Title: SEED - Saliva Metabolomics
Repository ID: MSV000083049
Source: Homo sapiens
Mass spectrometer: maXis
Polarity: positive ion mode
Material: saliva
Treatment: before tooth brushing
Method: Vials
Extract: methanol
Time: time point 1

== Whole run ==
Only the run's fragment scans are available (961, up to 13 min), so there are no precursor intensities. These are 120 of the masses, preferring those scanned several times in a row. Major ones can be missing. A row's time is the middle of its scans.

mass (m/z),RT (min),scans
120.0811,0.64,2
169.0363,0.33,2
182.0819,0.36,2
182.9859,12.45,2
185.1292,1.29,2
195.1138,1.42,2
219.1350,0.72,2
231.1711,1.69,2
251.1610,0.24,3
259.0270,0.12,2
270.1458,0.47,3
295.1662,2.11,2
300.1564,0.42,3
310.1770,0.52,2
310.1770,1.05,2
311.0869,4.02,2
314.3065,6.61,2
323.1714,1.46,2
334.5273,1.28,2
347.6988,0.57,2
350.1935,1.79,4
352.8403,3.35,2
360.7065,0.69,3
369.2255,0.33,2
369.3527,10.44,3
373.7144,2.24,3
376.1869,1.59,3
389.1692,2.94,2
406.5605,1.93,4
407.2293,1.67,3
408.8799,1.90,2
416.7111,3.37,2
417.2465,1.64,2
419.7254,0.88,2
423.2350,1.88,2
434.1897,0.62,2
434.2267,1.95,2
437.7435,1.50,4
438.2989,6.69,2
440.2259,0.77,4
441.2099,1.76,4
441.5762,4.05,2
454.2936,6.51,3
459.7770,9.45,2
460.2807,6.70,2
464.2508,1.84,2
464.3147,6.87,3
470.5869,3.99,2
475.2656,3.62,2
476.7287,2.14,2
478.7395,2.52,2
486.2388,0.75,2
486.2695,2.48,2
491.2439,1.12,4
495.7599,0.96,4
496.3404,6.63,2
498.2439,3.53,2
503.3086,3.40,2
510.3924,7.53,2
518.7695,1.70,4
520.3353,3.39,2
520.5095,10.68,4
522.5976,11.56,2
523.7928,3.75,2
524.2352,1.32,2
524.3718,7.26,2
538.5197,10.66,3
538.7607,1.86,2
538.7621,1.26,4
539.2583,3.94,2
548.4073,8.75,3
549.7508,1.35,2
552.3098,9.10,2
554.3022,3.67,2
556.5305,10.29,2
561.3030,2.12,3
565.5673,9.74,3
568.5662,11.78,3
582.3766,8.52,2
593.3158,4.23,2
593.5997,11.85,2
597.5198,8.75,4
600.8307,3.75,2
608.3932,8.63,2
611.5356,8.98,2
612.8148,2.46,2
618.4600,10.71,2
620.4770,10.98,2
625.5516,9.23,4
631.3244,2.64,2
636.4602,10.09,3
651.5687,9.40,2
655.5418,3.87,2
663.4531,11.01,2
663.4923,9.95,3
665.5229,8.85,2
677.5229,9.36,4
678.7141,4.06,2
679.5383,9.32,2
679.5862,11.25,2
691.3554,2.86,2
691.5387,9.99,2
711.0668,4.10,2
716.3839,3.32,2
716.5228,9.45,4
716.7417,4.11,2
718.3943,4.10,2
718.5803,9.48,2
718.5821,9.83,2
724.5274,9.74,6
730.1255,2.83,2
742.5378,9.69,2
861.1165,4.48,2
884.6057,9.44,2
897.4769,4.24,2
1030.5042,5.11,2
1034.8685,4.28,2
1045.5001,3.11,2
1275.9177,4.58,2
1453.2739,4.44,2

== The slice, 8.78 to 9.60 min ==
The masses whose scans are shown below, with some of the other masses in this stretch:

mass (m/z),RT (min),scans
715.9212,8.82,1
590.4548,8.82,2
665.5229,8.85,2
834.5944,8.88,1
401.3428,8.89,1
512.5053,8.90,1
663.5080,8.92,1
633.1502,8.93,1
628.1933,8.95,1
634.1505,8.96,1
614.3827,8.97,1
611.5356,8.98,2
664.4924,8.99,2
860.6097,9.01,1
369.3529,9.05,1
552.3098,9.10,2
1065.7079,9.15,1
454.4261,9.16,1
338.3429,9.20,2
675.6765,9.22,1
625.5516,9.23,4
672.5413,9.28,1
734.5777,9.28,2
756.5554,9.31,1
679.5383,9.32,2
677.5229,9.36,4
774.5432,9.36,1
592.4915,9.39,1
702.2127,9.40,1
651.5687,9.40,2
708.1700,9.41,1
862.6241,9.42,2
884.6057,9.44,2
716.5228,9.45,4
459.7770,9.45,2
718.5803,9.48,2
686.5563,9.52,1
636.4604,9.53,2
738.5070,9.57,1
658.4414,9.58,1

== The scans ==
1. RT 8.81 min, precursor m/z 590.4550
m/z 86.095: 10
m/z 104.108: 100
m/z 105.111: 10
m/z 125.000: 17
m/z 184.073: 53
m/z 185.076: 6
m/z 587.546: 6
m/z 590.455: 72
A weak lead: LPC O-24:2, C32H64NO6P, [M+H]+.
Assigned peaks: 104.108: C5H14NO+; 125.000: C2H6O4P+; 184.073: C5H15NO4P+

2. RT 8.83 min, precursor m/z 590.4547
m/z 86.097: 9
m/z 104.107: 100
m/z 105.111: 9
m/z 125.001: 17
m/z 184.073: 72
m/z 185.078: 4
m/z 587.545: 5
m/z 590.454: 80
A weak lead: LPC O-24:2, C32H64NO6P, [M+H]+.
Assigned peaks: 86.097: C5H12N+; 104.107: C5H14NO+; 125.001: C2H6O4P+; 184.073: C5H15NO4P+; 590.454: C32H65NO6P+ (precursor)

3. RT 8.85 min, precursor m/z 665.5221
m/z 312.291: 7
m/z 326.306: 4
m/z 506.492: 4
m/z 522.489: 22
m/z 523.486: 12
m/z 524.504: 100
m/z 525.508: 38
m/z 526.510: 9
A weak lead: PE-Cer 33:0;O3, C35H73N2O7P, [M+H]+.
Assigned peaks: 312.291: C19H38NO2+; 326.306: C20H40NO2+; 506.492: C33H64NO2+; 522.489: C33H64NO3+; 523.486: C32H63N2O3+; 524.504: C33H66NO3+

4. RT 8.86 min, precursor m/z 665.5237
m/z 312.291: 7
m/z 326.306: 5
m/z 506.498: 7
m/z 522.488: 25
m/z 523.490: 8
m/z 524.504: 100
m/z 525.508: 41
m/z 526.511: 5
A weak lead: PE-Cer 33:0;O3, C35H73N2O7P, [M+H]+.
Assigned peaks: 312.291: C19H38NO2+; 326.306: C20H40NO2+; 506.498: C33H64NO2+; 522.488: C33H64NO3+; 524.504: C33H66NO3+

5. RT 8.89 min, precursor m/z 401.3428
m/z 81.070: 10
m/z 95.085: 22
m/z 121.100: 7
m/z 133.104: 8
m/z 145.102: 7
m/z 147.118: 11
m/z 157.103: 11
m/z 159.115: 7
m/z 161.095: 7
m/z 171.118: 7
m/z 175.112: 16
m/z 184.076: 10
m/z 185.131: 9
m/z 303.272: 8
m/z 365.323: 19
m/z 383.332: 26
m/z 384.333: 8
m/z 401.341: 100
Neutral losses: H2O to 383.332, 2 H2O to 365.323. Candidate ion formulas, none certain: C27H45O2+, score 0.94. Under C27H45O2+: peaks explained: 383.332 C27H43O+, 365.323 C27H41+, 303.272 C21H35O+, 175.112 C12H15O+, 171.118 C13H15+, 147.118 C11H15+, 145.102 C11H13+, 95.085 C7H11+, 81.070 C6H9+. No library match.

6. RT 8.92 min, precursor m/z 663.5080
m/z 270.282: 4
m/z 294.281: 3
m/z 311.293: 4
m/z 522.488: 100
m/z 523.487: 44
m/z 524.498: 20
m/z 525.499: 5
Probably PE-Cer 33:1;O3, C35H71N2O7P, as [M+H]+.
Assigned peaks: 270.282: C17H36NO+; 522.488: C33H64NO3+; 523.487: C32H63N2O3+

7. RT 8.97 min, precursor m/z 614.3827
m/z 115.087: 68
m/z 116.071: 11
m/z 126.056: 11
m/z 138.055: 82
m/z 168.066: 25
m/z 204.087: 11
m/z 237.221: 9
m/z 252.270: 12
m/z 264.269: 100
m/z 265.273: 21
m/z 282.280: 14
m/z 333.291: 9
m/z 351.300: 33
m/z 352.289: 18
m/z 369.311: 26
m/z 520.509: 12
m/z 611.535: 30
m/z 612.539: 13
Small ions: 116.071 C5H10NO2+, 115.087 C5H11N2O+. No formula scored well. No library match.

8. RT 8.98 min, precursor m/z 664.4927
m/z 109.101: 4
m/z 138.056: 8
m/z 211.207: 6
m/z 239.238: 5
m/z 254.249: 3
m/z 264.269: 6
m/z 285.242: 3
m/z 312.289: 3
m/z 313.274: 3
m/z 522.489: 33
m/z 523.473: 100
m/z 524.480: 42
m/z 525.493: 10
phosphatidylethanolamine; PE 30:0; C35H70NO8P; [M+H]+. Sum composition; the individual chains are not resolved.
Assigned peaks: 109.101: C8H13+; 138.056: C7H8NO2+; 211.207: C14H27O+; 239.238: C16H31O+; 264.269: C18H34N+; 522.489: C33H64NO3+; 523.473: C33H63O4+; 525.493: C33H65O4+

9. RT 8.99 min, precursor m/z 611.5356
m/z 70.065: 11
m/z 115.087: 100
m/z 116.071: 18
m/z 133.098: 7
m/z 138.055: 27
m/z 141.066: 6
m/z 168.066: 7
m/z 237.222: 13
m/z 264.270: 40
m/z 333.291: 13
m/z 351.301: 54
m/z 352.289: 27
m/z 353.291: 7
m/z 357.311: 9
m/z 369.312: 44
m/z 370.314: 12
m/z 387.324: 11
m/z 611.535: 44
Ion formula probably C36H71N2O5+.
Assigned peaks: 70.065: C4H8N+; 115.087: C5H11N2O+; 116.071: C5H10NO2+; 133.098: C5H13N2O2+; 138.055: C7H8NO2+; 141.066: C6H9N2O2+; 168.066: C8H10NO3+; 237.222: C16H29O+; 264.270: C18H34N+; 333.291: C21H37N2O+; 351.301: C21H39N2O2+; 352.289: C21H38NO3+; 357.311: C20H41N2O3+; 369.312: C21H41N2O3+; 387.324: C21H43N2O4+; 611.535: C36H71N2O5+ (precursor)
Chance of each structure for C36H70N2O5 [M+H]+: CCCCCCCCCCCCCC(CC(=O)NC(CCCN)C(=O)O)OC(=O)CCCCCCCCCCCC(C)C (in silico), p=8%; CC(C)CCCCCCCCCCCC(=O)OC(CCCCCCCCCCC(C)C)CC(=O)NC(CCCN)C(=O)O (in silico), p=6%; other, p=86%

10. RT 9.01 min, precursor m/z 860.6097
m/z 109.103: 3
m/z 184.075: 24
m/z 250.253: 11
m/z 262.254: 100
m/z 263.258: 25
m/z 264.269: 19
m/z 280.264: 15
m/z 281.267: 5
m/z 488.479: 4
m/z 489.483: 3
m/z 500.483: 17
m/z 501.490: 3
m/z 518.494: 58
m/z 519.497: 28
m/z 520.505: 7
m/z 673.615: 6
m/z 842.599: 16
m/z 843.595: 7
A weak lead: Hex2Cer 34:2;O2, C46H85NO13, [M+H]+.
Assigned peaks: 250.253: C17H32N+; 262.254: C18H32N+; 264.269: C18H34N+; 280.264: C18H34NO+; 500.483: C34H62NO+; 518.494: C34H64NO2+; 673.615: C44H81O4+; 842.599: C46H84NO12+ loss of H2O

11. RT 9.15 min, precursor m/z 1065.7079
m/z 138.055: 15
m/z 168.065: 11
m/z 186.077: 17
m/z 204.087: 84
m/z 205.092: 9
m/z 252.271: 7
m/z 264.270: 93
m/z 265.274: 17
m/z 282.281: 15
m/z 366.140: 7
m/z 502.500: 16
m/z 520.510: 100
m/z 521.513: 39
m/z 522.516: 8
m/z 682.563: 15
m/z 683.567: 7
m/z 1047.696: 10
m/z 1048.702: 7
Composition C54H101N2O18+; not identified further. Likely class: Sphingolipids.
Assigned peaks: 138.055: C7H8NO2+; 168.065: C8H10NO3+; 186.077: C8H12NO4+; 204.087: C8H14NO5+; 252.271: C17H34N+; 264.270: C18H34N+; 282.281: C18H36NO+; 366.140: C14H24NO10+; 502.500: C34H64NO+; 682.563: C40H76NO7+; 1047.696: C54H99N2O17+ loss of H2O

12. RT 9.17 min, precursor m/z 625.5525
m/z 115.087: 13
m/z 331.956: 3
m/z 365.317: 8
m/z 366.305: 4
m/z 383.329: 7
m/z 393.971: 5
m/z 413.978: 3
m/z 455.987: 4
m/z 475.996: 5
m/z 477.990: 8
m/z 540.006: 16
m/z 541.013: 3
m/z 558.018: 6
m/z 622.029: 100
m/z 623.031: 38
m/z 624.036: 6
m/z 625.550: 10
Composition C37H73N2O5+; not identified further. Some main peaks are unassigned, so the spectrum may be mixed.

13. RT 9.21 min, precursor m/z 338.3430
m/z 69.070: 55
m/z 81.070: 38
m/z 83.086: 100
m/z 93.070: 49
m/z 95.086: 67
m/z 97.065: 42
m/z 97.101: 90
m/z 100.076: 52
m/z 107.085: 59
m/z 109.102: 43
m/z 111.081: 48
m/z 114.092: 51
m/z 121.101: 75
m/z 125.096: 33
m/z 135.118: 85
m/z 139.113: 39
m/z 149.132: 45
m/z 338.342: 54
[M+H]+ of FA 22:1 amide, C22H43NO; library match, given at the level the spectrum supports. Double-bond position and branching are not determined. (fatty acid amide).
Assigned peaks: 69.070: C5H9+; 81.070: C6H9+; 83.086: C6H11+; 93.070: C7H9+; 95.086: C7H11+; 97.065: C6H9O+; 97.101: C7H13+; 100.076: C5H10NO+; 107.085: C8H11+; 109.102: C8H13+; 111.081: C7H11O+; 114.092: C6H12NO+; 121.101: C9H13+; 125.096: C8H13O+; 135.118: C10H15+; 139.113: C9H15O+; 149.132: C11H17+; 338.342: C22H44NO+ (precursor)

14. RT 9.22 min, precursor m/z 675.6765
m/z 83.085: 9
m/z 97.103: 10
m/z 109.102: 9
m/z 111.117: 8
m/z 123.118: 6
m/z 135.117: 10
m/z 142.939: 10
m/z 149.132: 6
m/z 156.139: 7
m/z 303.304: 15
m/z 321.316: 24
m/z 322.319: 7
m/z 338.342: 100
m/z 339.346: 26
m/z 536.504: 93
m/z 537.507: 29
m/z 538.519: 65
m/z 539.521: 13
Comes out with scan 13, and the two masses fit one molecule, C22H43NO, as [M+H]+ there and [2M+H]+ here. The ion is then C44H87N2O2+.

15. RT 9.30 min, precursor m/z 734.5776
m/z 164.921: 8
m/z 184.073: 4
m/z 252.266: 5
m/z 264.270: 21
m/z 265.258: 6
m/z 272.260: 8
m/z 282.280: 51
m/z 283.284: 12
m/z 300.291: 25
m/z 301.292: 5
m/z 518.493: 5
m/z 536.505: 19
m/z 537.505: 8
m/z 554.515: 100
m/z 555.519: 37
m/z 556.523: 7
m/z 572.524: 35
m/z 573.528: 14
C40H80NO10+; most likely C40H79NO10 as [M+H]+. No structure assigned. Likely class: Sphingolipids.
Assigned peaks: 264.270: C18H34N+; 272.260: C16H34NO2+; 282.280: C18H36NO+; 300.291: C18H38NO2+; 536.505: C34H66NO3+; 537.505: C38H65O+; 554.515: C34H68NO4+; 572.524: C34H70NO5+

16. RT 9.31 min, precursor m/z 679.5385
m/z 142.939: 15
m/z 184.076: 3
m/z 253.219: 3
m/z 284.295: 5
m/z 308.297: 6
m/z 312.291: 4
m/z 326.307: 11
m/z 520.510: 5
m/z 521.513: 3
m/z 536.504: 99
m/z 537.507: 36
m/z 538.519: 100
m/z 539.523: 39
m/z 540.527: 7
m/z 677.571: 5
Lipid PE-Cer 34:0;O3 (C36H75N2O7P, [M+H]+); chains and positions are not fixed.
Assigned peaks: 284.295: C18H38NO+; 308.297: C20H38NO+; 326.307: C20H40NO2+; 520.510: C34H66NO2+; 536.504: C34H66NO3+; 538.519: C34H68NO3+

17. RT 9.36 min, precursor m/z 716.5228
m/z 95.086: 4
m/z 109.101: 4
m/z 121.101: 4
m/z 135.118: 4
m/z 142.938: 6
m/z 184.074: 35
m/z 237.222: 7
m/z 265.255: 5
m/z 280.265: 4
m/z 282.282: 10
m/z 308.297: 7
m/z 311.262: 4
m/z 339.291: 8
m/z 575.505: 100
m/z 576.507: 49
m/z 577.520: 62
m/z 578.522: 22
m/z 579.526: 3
Composition C39H75NO8P+; not identified further. Likely class: Glycerophospholipids.
Assigned peaks: 95.086: C7H11+; 135.118: C10H15+; 184.074: C5H15NO4P+; 237.222: C16H29O+; 265.255: C18H33O+; 280.265: C18H34NO+; 282.282: C18H36NO+; 308.297: C20H38NO+; 339.291: C21H39O3+; 575.505: C37H67O4+; 577.520: C37H69O4+

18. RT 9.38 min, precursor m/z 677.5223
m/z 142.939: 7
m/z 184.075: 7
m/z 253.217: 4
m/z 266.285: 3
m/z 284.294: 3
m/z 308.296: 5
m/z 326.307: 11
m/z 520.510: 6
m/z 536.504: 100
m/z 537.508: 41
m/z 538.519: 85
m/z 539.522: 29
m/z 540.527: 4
Ion formula probably C36H74N2O7P+.
Assigned peaks: 184.075: C5H15NO4P+; 308.296: C20H38NO+; 326.307: C20H40NO2+; 520.510: C34H66NO2+; 536.504: C34H66NO3+; 538.519: C34H68NO3+

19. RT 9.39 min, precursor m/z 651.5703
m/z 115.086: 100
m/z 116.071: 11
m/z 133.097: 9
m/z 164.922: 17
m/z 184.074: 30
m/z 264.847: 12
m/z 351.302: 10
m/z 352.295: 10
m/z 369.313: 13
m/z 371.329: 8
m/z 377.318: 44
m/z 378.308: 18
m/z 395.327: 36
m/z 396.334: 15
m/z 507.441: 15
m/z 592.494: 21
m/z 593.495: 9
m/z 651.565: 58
Neutral losses: C3H9N to 592.494. Small ions: 133.097 C5H13N2O2+, 116.071 C5H10NO2+, 115.086 C5H11N2O+. No formula scored well. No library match.

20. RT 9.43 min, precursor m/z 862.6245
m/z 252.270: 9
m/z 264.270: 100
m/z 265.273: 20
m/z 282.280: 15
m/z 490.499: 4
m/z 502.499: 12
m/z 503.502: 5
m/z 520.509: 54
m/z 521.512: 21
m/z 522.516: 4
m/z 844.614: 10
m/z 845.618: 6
Lipid Hex2Cer 18:1;O2/16:0 (C46H87NO13, [M+H]+), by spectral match. Double-bond positions are not determined. Compound class: dihexosylceramide.
Assigned peaks: 252.270: C17H34N+; 264.270: C18H34N+; 282.280: C18H36NO+; 490.499: C33H64NO+; 502.499: C34H64NO+; 520.509: C34H66NO2+; 844.614: C46H86NO12+ loss of H2O

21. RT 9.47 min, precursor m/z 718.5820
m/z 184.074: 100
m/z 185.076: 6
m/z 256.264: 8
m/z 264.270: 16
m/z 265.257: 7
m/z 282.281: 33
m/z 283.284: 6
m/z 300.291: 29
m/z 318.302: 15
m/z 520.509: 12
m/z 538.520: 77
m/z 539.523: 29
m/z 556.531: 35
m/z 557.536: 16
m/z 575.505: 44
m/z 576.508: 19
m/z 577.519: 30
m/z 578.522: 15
Ion C40H80NO9+; neutral C40H79NO9, RDBE 2; structure open.
Assigned peaks: 256.264: C16H34NO+; 264.270: C18H34N+; 282.281: C18H36NO+; 300.291: C18H38NO2+; 318.302: C18H40NO3+; 520.509: C34H66NO2+; 538.520: C34H68NO3+; 556.531: C34H70NO4+; 575.505: C37H67O4+; 577.519: C37H69O4+

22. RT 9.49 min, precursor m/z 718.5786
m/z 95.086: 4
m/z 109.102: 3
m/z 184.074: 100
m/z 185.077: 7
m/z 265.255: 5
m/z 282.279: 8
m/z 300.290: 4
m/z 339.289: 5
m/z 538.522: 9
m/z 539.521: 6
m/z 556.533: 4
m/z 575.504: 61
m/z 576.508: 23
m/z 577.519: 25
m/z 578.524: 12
[M+H]+ of PC O-32:1, C40H80NO7P (rule-based lipid annotation).
Assigned peaks: 184.074: C5H15NO4P+; 265.255: C18H33O+; 282.279: C18H36NO+; 339.289: C21H39O3+; 538.522: C34H68NO3+; 539.521: C38H67O+; 575.504: C37H67O4+; 577.519: C37H69O4+

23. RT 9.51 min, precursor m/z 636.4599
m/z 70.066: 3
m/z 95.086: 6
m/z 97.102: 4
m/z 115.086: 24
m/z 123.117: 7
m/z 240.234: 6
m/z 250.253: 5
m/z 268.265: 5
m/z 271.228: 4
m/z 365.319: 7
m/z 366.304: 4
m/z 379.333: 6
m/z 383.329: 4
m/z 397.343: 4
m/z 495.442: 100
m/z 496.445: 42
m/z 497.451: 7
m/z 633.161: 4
phosphatidylethanolamine; PE 28:0; C33H66NO8P; [M+H]+.
Assigned peaks: 95.086: C7H11+; 97.102: C7H13+; 123.117: C9H15+; 240.234: C15H30NO+; 250.253: C17H32N+; 268.265: C17H34NO+; 271.228: C16H31O3+; 365.319: C20H46O3P+; 379.333: C21H48O3P+; 495.442: C31H59O4+

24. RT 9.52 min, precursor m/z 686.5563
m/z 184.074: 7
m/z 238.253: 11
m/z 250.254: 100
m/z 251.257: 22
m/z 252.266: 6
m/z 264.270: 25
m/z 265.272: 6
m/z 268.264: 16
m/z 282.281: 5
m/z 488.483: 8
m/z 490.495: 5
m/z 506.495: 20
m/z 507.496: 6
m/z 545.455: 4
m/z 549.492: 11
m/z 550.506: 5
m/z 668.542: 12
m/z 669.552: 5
A weak lead: HexCer 33:1;O2, C39H75NO8, [M+H]+.
Assigned peaks: 238.253: C16H32N+; 250.254: C17H32N+; 264.270: C18H34N+; 268.264: C17H34NO+; 282.281: C18H36NO+; 488.483: C33H62NO+; 506.495: C33H64NO2+; 549.492: C35H65O4+

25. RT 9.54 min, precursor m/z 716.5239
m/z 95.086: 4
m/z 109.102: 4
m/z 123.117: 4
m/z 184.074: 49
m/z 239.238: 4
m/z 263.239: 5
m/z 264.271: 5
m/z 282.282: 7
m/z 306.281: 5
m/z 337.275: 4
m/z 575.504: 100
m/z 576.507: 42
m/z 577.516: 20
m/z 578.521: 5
Composition C39H75NO8P+; not identified further. Likely class: Glycerophospholipids.
Assigned peaks: 184.074: C5H15NO4P+; 239.238: C16H31O+; 263.239: C18H31O+; 264.271: C18H34N+; 282.282: C18H36NO+; 306.281: C20H36NO+; 575.504: C37H67O4+

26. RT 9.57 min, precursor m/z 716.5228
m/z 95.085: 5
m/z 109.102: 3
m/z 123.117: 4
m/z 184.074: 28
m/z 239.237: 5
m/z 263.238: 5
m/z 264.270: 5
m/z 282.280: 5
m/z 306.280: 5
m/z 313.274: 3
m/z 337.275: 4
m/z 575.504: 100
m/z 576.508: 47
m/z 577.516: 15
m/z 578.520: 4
Composition C39H75NO8P+; not identified further. Likely class: Glycerophospholipids.
Assigned peaks: 95.085: C7H11+; 184.074: C5H15NO4P+; 239.237: C16H31O+; 263.238: C18H31O+; 264.270: C18H34N+; 282.280: C18H36NO+; 306.280: C20H36NO+; 337.275: C21H37O3+; 575.504: C37H67O4+

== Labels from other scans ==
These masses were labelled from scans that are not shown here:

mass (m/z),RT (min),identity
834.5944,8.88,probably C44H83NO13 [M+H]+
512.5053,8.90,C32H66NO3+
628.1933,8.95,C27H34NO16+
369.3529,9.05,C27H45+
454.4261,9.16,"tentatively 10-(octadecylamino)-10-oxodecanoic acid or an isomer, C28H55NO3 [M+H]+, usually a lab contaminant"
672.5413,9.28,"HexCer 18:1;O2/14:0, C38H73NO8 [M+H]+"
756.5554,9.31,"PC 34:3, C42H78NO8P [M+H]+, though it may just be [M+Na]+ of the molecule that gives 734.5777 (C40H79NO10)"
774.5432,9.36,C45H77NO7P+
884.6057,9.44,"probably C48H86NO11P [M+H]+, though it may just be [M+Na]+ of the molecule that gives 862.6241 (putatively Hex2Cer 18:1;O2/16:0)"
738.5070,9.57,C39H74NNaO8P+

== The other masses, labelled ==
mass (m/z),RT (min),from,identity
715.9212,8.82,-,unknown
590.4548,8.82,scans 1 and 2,"tentatively LPC O-24:2, C32H64NO6P [M+H]+"
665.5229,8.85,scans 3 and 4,"tentatively PE-Cer 33:0;O3, C35H73N2O7P [M+H]+"
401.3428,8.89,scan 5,unknown
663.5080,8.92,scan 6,"likely PE-Cer 33:1;O3, C35H71N2O7P [M+H]+"
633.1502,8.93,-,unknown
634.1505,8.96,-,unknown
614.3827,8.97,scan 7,unknown
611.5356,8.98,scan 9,tentatively C36H71N2O5+
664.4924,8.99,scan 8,"PE 30:0, C35H70NO8P [M+H]+"
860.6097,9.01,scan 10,"tentatively Hex2Cer 34:2;O2, C46H85NO13 [M+H]+"
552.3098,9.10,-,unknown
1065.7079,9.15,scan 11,C54H101N2O18+
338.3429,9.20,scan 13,"putatively FA 22:1 amide, C22H43NO [M+H]+, usually a lab contaminant"
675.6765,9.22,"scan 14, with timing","probably [2M+H]+ of the molecule that gives 338.3429 (putatively FA 22:1 amide), usually a lab contaminant"
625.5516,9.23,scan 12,probably C37H73N2O5+ (the spectrum may be mixed)
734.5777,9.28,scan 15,probably C40H79NO10 [M+H]+
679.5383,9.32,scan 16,"PE-Cer 34:0;O3, C36H75N2O7P [M+H]+"
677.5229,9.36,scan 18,tentatively C36H74N2O7P+
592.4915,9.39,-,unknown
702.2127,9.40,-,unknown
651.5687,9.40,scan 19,unknown
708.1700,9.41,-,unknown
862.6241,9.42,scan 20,"putatively Hex2Cer 18:1;O2/16:0, C46H87NO13 [M+H]+"
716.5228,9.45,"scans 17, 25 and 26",C39H75NO8P+
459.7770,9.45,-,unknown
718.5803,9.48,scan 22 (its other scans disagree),"PC O-32:1, C40H80NO7P [M+H]+"
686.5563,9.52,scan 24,"tentatively HexCer 33:1;O2, C39H75NO8 [M+H]+"
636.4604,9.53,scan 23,"PE 28:0, C33H66NO8P [M+H]+"
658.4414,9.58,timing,probably [M+Na]+ of the molecule that gives 636.4604 (PE 28:0)

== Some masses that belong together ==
- At 9.20 min, 2 masses probably come from one molecule, putatively FA 22:1 amide (C22H43NO), usually a lab contaminant: 338.3429 [M+H]+ and 675.6765 [2M+H]+.
- At 9.53 min, 2 masses probably come from one molecule, PE 28:0 (C33H66NO8P): 636.4604 [M+H]+ and 658.4414 [M+Na]+.